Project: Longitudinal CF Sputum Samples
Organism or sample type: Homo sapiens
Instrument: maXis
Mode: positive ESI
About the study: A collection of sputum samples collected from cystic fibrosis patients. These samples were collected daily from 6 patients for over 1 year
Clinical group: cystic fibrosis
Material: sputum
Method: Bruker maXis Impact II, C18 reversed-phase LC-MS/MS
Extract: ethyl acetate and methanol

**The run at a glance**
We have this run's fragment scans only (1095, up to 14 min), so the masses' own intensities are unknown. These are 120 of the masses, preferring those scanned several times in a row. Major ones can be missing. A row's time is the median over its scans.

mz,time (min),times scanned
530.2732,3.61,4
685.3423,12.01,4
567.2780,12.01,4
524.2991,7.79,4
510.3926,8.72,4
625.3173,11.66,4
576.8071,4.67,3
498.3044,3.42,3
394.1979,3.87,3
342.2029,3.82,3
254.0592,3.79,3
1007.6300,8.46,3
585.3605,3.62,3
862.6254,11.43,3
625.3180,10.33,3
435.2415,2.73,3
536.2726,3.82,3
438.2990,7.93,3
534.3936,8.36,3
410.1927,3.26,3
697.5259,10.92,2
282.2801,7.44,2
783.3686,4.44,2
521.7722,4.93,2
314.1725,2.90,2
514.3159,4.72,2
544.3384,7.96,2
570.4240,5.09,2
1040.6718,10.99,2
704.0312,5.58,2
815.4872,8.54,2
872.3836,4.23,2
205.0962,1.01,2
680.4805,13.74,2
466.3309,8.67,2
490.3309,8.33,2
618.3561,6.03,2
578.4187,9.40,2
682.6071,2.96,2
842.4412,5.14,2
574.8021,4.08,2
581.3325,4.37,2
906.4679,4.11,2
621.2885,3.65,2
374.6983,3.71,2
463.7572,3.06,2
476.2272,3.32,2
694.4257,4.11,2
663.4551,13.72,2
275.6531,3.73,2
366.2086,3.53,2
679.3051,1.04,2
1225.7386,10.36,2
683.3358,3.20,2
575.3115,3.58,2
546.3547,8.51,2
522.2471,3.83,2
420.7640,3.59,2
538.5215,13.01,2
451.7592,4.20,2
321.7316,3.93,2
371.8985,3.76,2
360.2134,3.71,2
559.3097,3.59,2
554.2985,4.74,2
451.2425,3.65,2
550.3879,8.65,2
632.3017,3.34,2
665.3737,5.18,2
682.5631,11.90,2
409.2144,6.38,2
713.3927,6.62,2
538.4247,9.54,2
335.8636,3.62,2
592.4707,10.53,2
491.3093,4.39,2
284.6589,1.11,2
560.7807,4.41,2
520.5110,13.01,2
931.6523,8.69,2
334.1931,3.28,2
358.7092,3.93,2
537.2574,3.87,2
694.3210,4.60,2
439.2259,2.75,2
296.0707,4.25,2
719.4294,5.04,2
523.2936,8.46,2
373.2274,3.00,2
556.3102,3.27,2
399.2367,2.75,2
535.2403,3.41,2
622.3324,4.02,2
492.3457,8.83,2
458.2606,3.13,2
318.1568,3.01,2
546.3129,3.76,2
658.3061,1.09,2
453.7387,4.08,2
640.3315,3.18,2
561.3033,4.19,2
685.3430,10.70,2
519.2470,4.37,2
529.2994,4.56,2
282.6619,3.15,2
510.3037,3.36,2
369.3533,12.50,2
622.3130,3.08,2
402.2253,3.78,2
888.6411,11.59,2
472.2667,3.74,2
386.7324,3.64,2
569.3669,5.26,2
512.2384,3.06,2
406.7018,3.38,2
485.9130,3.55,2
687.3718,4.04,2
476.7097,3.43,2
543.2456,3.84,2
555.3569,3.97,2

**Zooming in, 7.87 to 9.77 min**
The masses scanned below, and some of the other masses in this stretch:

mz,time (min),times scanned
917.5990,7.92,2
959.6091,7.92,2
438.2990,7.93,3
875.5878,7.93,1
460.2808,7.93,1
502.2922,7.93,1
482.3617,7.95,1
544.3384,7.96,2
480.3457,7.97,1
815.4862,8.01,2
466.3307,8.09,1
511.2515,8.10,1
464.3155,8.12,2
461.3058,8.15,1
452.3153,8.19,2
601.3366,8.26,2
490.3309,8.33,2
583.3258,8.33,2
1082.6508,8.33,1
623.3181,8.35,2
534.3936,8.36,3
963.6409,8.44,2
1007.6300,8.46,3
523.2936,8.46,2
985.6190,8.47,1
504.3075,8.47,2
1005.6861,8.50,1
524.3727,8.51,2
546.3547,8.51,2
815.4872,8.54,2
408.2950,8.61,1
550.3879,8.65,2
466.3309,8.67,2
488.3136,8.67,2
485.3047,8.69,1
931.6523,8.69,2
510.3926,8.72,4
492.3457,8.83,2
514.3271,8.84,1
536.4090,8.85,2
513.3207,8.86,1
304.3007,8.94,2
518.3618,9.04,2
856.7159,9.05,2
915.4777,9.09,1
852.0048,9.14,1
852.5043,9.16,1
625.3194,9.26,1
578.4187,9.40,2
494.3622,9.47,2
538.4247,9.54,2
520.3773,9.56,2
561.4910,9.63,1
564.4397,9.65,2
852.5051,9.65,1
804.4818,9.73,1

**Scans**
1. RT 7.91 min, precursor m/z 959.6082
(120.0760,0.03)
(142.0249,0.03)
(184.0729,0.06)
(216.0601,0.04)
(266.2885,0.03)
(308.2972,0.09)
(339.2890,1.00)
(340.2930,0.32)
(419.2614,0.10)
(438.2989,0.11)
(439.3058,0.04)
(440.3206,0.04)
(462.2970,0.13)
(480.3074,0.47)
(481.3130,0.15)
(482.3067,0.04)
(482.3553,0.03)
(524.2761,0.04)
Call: The ion is C46H93N2O14P2+. Likely class: Glycerophospholipids.
Peak formulas, by exact mass: 184.0729 = C5H15NO4P+ | 339.2890 = C21H39O3+ | 438.2989 = C28H40NO3+

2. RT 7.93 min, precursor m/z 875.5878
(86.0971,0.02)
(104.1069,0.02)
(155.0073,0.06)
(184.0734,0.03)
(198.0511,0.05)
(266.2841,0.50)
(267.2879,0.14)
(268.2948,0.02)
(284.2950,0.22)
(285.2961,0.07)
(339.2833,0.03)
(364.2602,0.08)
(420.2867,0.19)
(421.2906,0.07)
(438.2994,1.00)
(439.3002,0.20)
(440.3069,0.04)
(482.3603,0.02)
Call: Best ion formula, uncertain: C42H89N2O12P2+.
Peak formulas, by exact mass: 155.0073 = C5H3N2O4+ | 198.0511 = C5H13NO5P+ | 266.2841 = C18H36N+ | 284.2950 = C18H38NO+ | 364.2602 = C18H39NO4P+ | 438.2994 = C28H40NO3+

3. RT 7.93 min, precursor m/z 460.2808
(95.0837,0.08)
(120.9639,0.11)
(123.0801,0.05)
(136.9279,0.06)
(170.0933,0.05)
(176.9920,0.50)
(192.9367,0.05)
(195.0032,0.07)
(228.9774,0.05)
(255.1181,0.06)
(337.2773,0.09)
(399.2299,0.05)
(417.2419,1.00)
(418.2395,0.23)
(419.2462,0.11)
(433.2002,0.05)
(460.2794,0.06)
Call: The ion is C21H44NNaO6P+. Another ion of the same compound would help confirm this. Much of the strong signal is not assigned to this ion.

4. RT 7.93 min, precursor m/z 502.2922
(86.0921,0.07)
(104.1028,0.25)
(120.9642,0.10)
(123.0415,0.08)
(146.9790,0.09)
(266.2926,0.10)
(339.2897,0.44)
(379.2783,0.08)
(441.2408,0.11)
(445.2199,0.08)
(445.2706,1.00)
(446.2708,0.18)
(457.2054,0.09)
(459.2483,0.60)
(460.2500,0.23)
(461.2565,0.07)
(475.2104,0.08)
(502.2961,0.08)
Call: C23H46NNaO7P+; most likely C23H46NO7P as [M+Na]+. No structure assigned. Likely class: Glycerophospholipids. This scan alone may not settle the call.
Peak formulas, by exact mass: 123.0415 = C5H8NaO2+ | 339.2897 = C21H39O3+ loss of C2H7NNaO4P | 445.2706 = C23H42O6P+ | 459.2483 = C21H41NaO7P+ loss of C2H5N

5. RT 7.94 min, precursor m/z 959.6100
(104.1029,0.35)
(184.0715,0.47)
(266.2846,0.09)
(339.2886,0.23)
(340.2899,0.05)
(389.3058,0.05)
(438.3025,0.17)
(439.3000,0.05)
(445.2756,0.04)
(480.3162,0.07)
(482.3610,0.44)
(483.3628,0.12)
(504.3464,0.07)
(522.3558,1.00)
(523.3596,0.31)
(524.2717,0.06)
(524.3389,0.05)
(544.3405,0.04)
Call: Best ion formula, uncertain: C46H93N2O14P2+. Much of the strong signal is not assigned to this ion.

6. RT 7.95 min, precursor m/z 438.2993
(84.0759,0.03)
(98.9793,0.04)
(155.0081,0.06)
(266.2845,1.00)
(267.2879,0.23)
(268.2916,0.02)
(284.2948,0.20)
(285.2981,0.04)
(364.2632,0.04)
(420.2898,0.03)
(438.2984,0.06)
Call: C21H44NO6P, seen as [M+H]+: LPE O-16:1. Belongs to ether lysophosphatidylethanolamine.
Peak formulas, by exact mass: 266.2845 = C18H36N+ loss of C3H9O6P | 284.2948 = C18H38NO+ loss of C3H7O5P | 438.2984 = C21H45NO6P+ precursor

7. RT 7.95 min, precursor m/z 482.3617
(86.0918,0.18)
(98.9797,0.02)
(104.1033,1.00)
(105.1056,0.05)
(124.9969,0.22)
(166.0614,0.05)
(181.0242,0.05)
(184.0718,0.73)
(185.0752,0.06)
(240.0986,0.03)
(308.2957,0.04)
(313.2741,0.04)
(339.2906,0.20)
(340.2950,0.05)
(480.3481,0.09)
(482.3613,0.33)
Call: The ion is C24H53NO6P+. This scan alone may not settle the call.

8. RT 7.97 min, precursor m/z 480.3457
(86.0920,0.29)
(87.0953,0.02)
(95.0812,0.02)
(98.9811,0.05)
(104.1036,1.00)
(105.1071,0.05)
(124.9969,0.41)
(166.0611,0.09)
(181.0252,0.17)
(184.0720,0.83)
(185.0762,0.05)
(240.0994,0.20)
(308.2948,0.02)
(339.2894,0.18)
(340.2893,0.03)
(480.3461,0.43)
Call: The ion is C24H51NO6P+. This scan alone may not settle the call.

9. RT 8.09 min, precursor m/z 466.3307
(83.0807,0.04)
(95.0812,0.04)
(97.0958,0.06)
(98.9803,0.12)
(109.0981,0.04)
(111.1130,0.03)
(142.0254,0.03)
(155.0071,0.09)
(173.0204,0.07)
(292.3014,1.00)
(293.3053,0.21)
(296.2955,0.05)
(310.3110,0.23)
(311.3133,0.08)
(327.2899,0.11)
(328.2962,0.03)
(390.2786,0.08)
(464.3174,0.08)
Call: The ion is C23H49NO6P+. This scan alone may not settle the call.

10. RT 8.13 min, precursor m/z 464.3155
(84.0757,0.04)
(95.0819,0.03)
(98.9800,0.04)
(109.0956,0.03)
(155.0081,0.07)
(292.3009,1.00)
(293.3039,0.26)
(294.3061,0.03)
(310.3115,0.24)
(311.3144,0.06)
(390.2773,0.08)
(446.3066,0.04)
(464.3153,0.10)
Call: The ion is C23H47NO6P+. This scan alone may not settle the call.

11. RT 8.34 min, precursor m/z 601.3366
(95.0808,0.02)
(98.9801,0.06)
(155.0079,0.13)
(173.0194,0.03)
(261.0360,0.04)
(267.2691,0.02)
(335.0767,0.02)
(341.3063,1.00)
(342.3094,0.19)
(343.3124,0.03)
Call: Best ion formula, uncertain: C27H54O12P+. Another ion of the same compound would help confirm this.

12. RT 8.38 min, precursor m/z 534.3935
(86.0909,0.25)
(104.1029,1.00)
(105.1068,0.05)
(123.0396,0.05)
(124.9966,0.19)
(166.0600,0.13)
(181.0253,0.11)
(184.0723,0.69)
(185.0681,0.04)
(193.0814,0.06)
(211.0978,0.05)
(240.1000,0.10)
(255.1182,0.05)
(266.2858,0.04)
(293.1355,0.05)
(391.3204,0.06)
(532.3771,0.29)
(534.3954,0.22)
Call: Best ion formula, uncertain: C28H57NO6P+. Another ion of the same compound would help confirm this.

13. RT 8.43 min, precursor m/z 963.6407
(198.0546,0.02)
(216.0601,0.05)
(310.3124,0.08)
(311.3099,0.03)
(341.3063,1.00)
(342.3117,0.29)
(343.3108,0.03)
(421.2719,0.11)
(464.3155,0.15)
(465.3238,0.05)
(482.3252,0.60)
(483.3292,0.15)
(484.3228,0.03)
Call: The ion is C46H97N2O14P2+. Likely class: Glycerophospholipids.
Peak formulas, by exact mass: 464.3155 = C30H42NO3+ | 482.3252 = C30H44NO4+

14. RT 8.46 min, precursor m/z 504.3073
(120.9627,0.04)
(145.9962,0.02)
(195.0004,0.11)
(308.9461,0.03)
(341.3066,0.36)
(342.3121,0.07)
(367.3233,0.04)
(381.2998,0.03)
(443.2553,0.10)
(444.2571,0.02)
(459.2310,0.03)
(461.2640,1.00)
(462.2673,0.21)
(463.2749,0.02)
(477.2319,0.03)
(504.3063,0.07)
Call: Probably LPE 18:0, C23H48NO7P, as [M+Na]+. This scan alone may not settle the call.
Peak formulas, by exact mass: 461.2640 = C21H43NaO7P+ loss of C2H5N | 504.3063 = C23H48NNaO7P+ precursor

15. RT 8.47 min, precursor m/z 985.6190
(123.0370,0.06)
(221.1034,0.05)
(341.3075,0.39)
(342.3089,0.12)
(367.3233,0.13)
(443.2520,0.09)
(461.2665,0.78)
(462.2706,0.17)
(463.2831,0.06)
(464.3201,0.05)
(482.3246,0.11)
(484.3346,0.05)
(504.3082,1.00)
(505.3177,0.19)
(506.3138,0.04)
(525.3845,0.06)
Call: The ion is C46H96N2NaO14P2+. Likely class: Glycerophospholipids.

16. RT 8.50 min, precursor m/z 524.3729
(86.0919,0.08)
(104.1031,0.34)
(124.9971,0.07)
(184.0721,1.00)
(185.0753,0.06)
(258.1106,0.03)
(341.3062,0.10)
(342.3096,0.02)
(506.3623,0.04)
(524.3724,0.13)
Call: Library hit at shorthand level: LPC 18:0 | C26H54NO7P | [M+H]+. Belongs to lysophosphatidylcholine.
Peak formulas, by exact mass: 184.0721 = C5H15NO4P+ | 341.3062 = C24H39N+• | 524.3724 = C26H55NO7P+ precursor

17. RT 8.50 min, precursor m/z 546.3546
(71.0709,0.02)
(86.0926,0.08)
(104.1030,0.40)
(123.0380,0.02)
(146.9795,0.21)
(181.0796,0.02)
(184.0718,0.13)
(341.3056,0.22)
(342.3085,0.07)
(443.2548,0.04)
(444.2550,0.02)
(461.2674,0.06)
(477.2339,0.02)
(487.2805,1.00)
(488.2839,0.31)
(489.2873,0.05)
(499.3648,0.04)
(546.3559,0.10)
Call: Comes out with scan 16, and together they fit one molecule, C26H54NO7P, as [M+H]+ there and [M+Na]+ here. That would make the ion C26H54NNaO7P+.
Peak formulas, by exact mass: 341.3056 = C21H41O3+ | 487.2805 = C23H45NaO7P+ loss of C3H9N | 546.3559 = C26H54NNaO7P+ precursor

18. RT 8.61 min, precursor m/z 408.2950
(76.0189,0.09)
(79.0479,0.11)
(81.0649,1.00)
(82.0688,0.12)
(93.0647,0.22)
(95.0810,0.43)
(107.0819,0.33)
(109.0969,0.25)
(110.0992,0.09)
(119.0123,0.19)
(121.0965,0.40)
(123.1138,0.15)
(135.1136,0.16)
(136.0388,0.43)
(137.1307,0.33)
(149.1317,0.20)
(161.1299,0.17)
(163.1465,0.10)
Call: By mass alone: 149.1317 C11H17+, 121.0965 C4H13N2O2+. Formula: undetermined. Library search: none.

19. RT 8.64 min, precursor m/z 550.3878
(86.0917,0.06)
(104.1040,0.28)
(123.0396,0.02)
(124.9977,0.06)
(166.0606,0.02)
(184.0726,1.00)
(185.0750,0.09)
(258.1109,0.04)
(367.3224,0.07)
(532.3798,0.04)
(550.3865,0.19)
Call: LPC 20:1, C28H56NO7P, [M+H]+ (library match). Compound class: lysophosphatidylcholine.
Peak formulas, by exact mass: 184.0726 = C5H15NO4P+ | 550.3865 = C28H57NO7P+ precursor

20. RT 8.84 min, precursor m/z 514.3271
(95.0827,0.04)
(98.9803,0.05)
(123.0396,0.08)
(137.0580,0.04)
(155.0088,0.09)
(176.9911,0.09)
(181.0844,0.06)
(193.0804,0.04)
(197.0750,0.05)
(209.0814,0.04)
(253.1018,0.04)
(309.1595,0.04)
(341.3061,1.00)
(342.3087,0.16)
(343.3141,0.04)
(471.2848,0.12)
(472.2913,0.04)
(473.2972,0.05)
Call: Probably LPE O-20:2, C25H50NO6P, as [M+Na]+. Another ion of the same compound would help confirm this.
Peak formulas, by exact mass: 176.9911 = C3H7NaO5P+ | 181.0844 = C10H13O3+ | 309.1595 = C15H27NaO3P+ | 341.3061 = C24H39N+• | 471.2848 = C23H45NaO6P+ loss of C2H5N | 473.2972 = C23H47NaO6P+ loss of C2H3N

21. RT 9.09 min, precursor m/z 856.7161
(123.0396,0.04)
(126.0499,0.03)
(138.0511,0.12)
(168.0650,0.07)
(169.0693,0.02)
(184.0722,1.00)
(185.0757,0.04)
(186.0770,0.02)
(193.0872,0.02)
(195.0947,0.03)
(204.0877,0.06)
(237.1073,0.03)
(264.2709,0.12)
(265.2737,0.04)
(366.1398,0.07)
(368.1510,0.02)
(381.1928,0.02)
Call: ether phosphatidylcholine; PC O-42:2; C50H98NO7P; [M+H]+.
Peak formulas, by exact mass: 168.0650 = C8H10NO3+ | 184.0722 = C5H15NO4P+

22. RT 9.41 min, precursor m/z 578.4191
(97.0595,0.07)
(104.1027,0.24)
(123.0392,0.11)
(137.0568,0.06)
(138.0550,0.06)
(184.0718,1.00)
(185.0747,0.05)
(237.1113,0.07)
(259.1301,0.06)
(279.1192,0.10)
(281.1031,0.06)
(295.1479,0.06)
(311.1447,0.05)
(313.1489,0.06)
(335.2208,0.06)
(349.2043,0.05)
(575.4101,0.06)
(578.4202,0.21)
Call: Probably LPC 22:1, C30H60NO7P, as [M+H]+.
Peak formulas, by exact mass: 138.0550 = C7H8NO2+ | 184.0718 = C5H15NO4P+ | 237.1113 = C13H17O4+ | 259.1301 = C9H24O6P+ | 578.4202 = C30H61NO7P+ precursor

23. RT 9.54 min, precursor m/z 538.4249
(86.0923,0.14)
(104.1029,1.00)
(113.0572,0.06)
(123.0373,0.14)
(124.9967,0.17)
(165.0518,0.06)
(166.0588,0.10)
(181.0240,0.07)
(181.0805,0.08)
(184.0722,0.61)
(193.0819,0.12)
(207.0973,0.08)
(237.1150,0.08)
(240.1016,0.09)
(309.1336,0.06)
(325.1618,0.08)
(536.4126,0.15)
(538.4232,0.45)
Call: The ion is C28H61NO6P+.

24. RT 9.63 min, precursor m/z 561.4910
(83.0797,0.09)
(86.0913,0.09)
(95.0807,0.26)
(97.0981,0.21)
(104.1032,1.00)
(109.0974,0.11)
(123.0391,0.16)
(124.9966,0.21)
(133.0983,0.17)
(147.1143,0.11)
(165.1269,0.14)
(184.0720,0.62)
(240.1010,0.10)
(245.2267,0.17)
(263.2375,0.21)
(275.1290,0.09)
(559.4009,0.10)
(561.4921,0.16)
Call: By mass alone: 165.1269 C11H17O+. Formula: undetermined. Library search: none.

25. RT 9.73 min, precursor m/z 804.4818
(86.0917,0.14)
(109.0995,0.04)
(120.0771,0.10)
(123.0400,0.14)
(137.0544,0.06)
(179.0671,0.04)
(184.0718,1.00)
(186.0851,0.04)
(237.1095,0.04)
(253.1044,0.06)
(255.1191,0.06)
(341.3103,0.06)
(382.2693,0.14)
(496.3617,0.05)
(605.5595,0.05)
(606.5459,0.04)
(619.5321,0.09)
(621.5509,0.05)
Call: A weak lead: PS 38:8, C44H70NO10P, [M+H]+.
Peak formulas, by exact mass: 184.0718 = C5H15NO4P+ | 382.2693 = C18H41NO5P+ | 496.3617 = C28H50NO6+

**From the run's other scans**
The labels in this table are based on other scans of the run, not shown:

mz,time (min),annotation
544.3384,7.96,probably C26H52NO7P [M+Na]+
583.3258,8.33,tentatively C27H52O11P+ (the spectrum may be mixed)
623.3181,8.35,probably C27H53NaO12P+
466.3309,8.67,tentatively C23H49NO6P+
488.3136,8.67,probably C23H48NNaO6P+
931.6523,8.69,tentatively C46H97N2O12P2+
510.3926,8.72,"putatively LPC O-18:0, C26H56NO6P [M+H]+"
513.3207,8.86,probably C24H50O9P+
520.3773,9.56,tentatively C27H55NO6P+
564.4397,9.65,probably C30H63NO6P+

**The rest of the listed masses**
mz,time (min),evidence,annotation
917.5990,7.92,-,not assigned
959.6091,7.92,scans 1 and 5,C46H93N2O14P2+
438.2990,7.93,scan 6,"putatively LPE O-16:1, C21H44NO6P [M+H]+"
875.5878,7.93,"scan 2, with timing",probably [2M+H]+ of the molecule that gives 438.2990 (putatively LPE O-16:1)
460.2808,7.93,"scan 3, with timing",probably [M+Na]+ of the molecule that gives 438.2990 (putatively LPE O-16:1)
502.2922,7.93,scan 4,probably C23H46NO7P [M+Na]+
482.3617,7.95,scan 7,probably C24H53NO6P+
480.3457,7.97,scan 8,probably C24H51NO6P+
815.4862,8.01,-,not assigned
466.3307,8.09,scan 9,probably C23H49NO6P+
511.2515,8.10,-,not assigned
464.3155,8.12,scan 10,probably C23H47NO6P+
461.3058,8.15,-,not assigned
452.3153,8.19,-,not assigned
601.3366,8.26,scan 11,tentatively C27H54O12P+
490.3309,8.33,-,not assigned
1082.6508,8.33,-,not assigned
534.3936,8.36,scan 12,tentatively C28H57NO6P+
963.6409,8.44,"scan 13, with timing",probably [2M+H]+ of the molecule that gives 504.3075 (likely LPE 18:0)
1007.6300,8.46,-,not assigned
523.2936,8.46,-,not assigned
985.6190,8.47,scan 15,C46H96N2NaO14P2+
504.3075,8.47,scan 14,"likely LPE 18:0, C23H48NO7P [M+Na]+"
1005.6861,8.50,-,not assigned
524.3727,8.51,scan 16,"putatively LPC 18:0, C26H54NO7P [M+H]+"
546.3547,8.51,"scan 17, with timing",probably [M+Na]+ of the molecule that gives 524.3727 (putatively LPC 18:0)
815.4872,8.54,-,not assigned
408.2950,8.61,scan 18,not assigned
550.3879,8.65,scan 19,"putatively LPC 20:1, C28H56NO7P [M+H]+"
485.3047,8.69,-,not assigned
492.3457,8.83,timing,probably [M+H]+ of the molecule that gives 514.3271 (likely LPE O-20:2)
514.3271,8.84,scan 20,"likely LPE O-20:2, C25H50NO6P [M+Na]+"
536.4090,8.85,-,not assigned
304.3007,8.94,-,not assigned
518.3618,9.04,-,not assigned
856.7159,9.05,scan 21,"PC O-42:2, C50H98NO7P [M+H]+"
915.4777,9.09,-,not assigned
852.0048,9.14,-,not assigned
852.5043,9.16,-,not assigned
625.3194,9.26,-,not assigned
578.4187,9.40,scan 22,"likely LPC 22:1, C30H60NO7P [M+H]+"
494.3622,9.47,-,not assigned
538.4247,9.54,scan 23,probably C28H61NO6P+
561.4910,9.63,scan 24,not assigned
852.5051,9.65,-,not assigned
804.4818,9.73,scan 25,"tentatively PS 38:8, C44H70NO10P [M+H]+"

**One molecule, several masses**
- At 7.93 min, 3 masses probably come from one molecule, putatively LPE O-16:1 (C21H44NO6P): 438.2990 [M+H]+, 460.2808 [M+Na]+ and 875.5878 [2M+H]+.
- At 8.47 min, 2 masses probably come from one molecule, likely LPE 18:0 (C23H48NO7P): 504.3075 [M+Na]+ and 963.6409 [2M+H]+.
- At 8.51 min, 2 masses probably come from one molecule, putatively LPC 18:0 (C26H54NO7P): 524.3727 [M+H]+ and 546.3547 [M+Na]+.
- At 8.84 min, 2 masses probably come from one molecule, likely LPE O-20:2 (C25H50NO6P): 514.3271 [M+Na]+ and 492.3457 [M+H]+.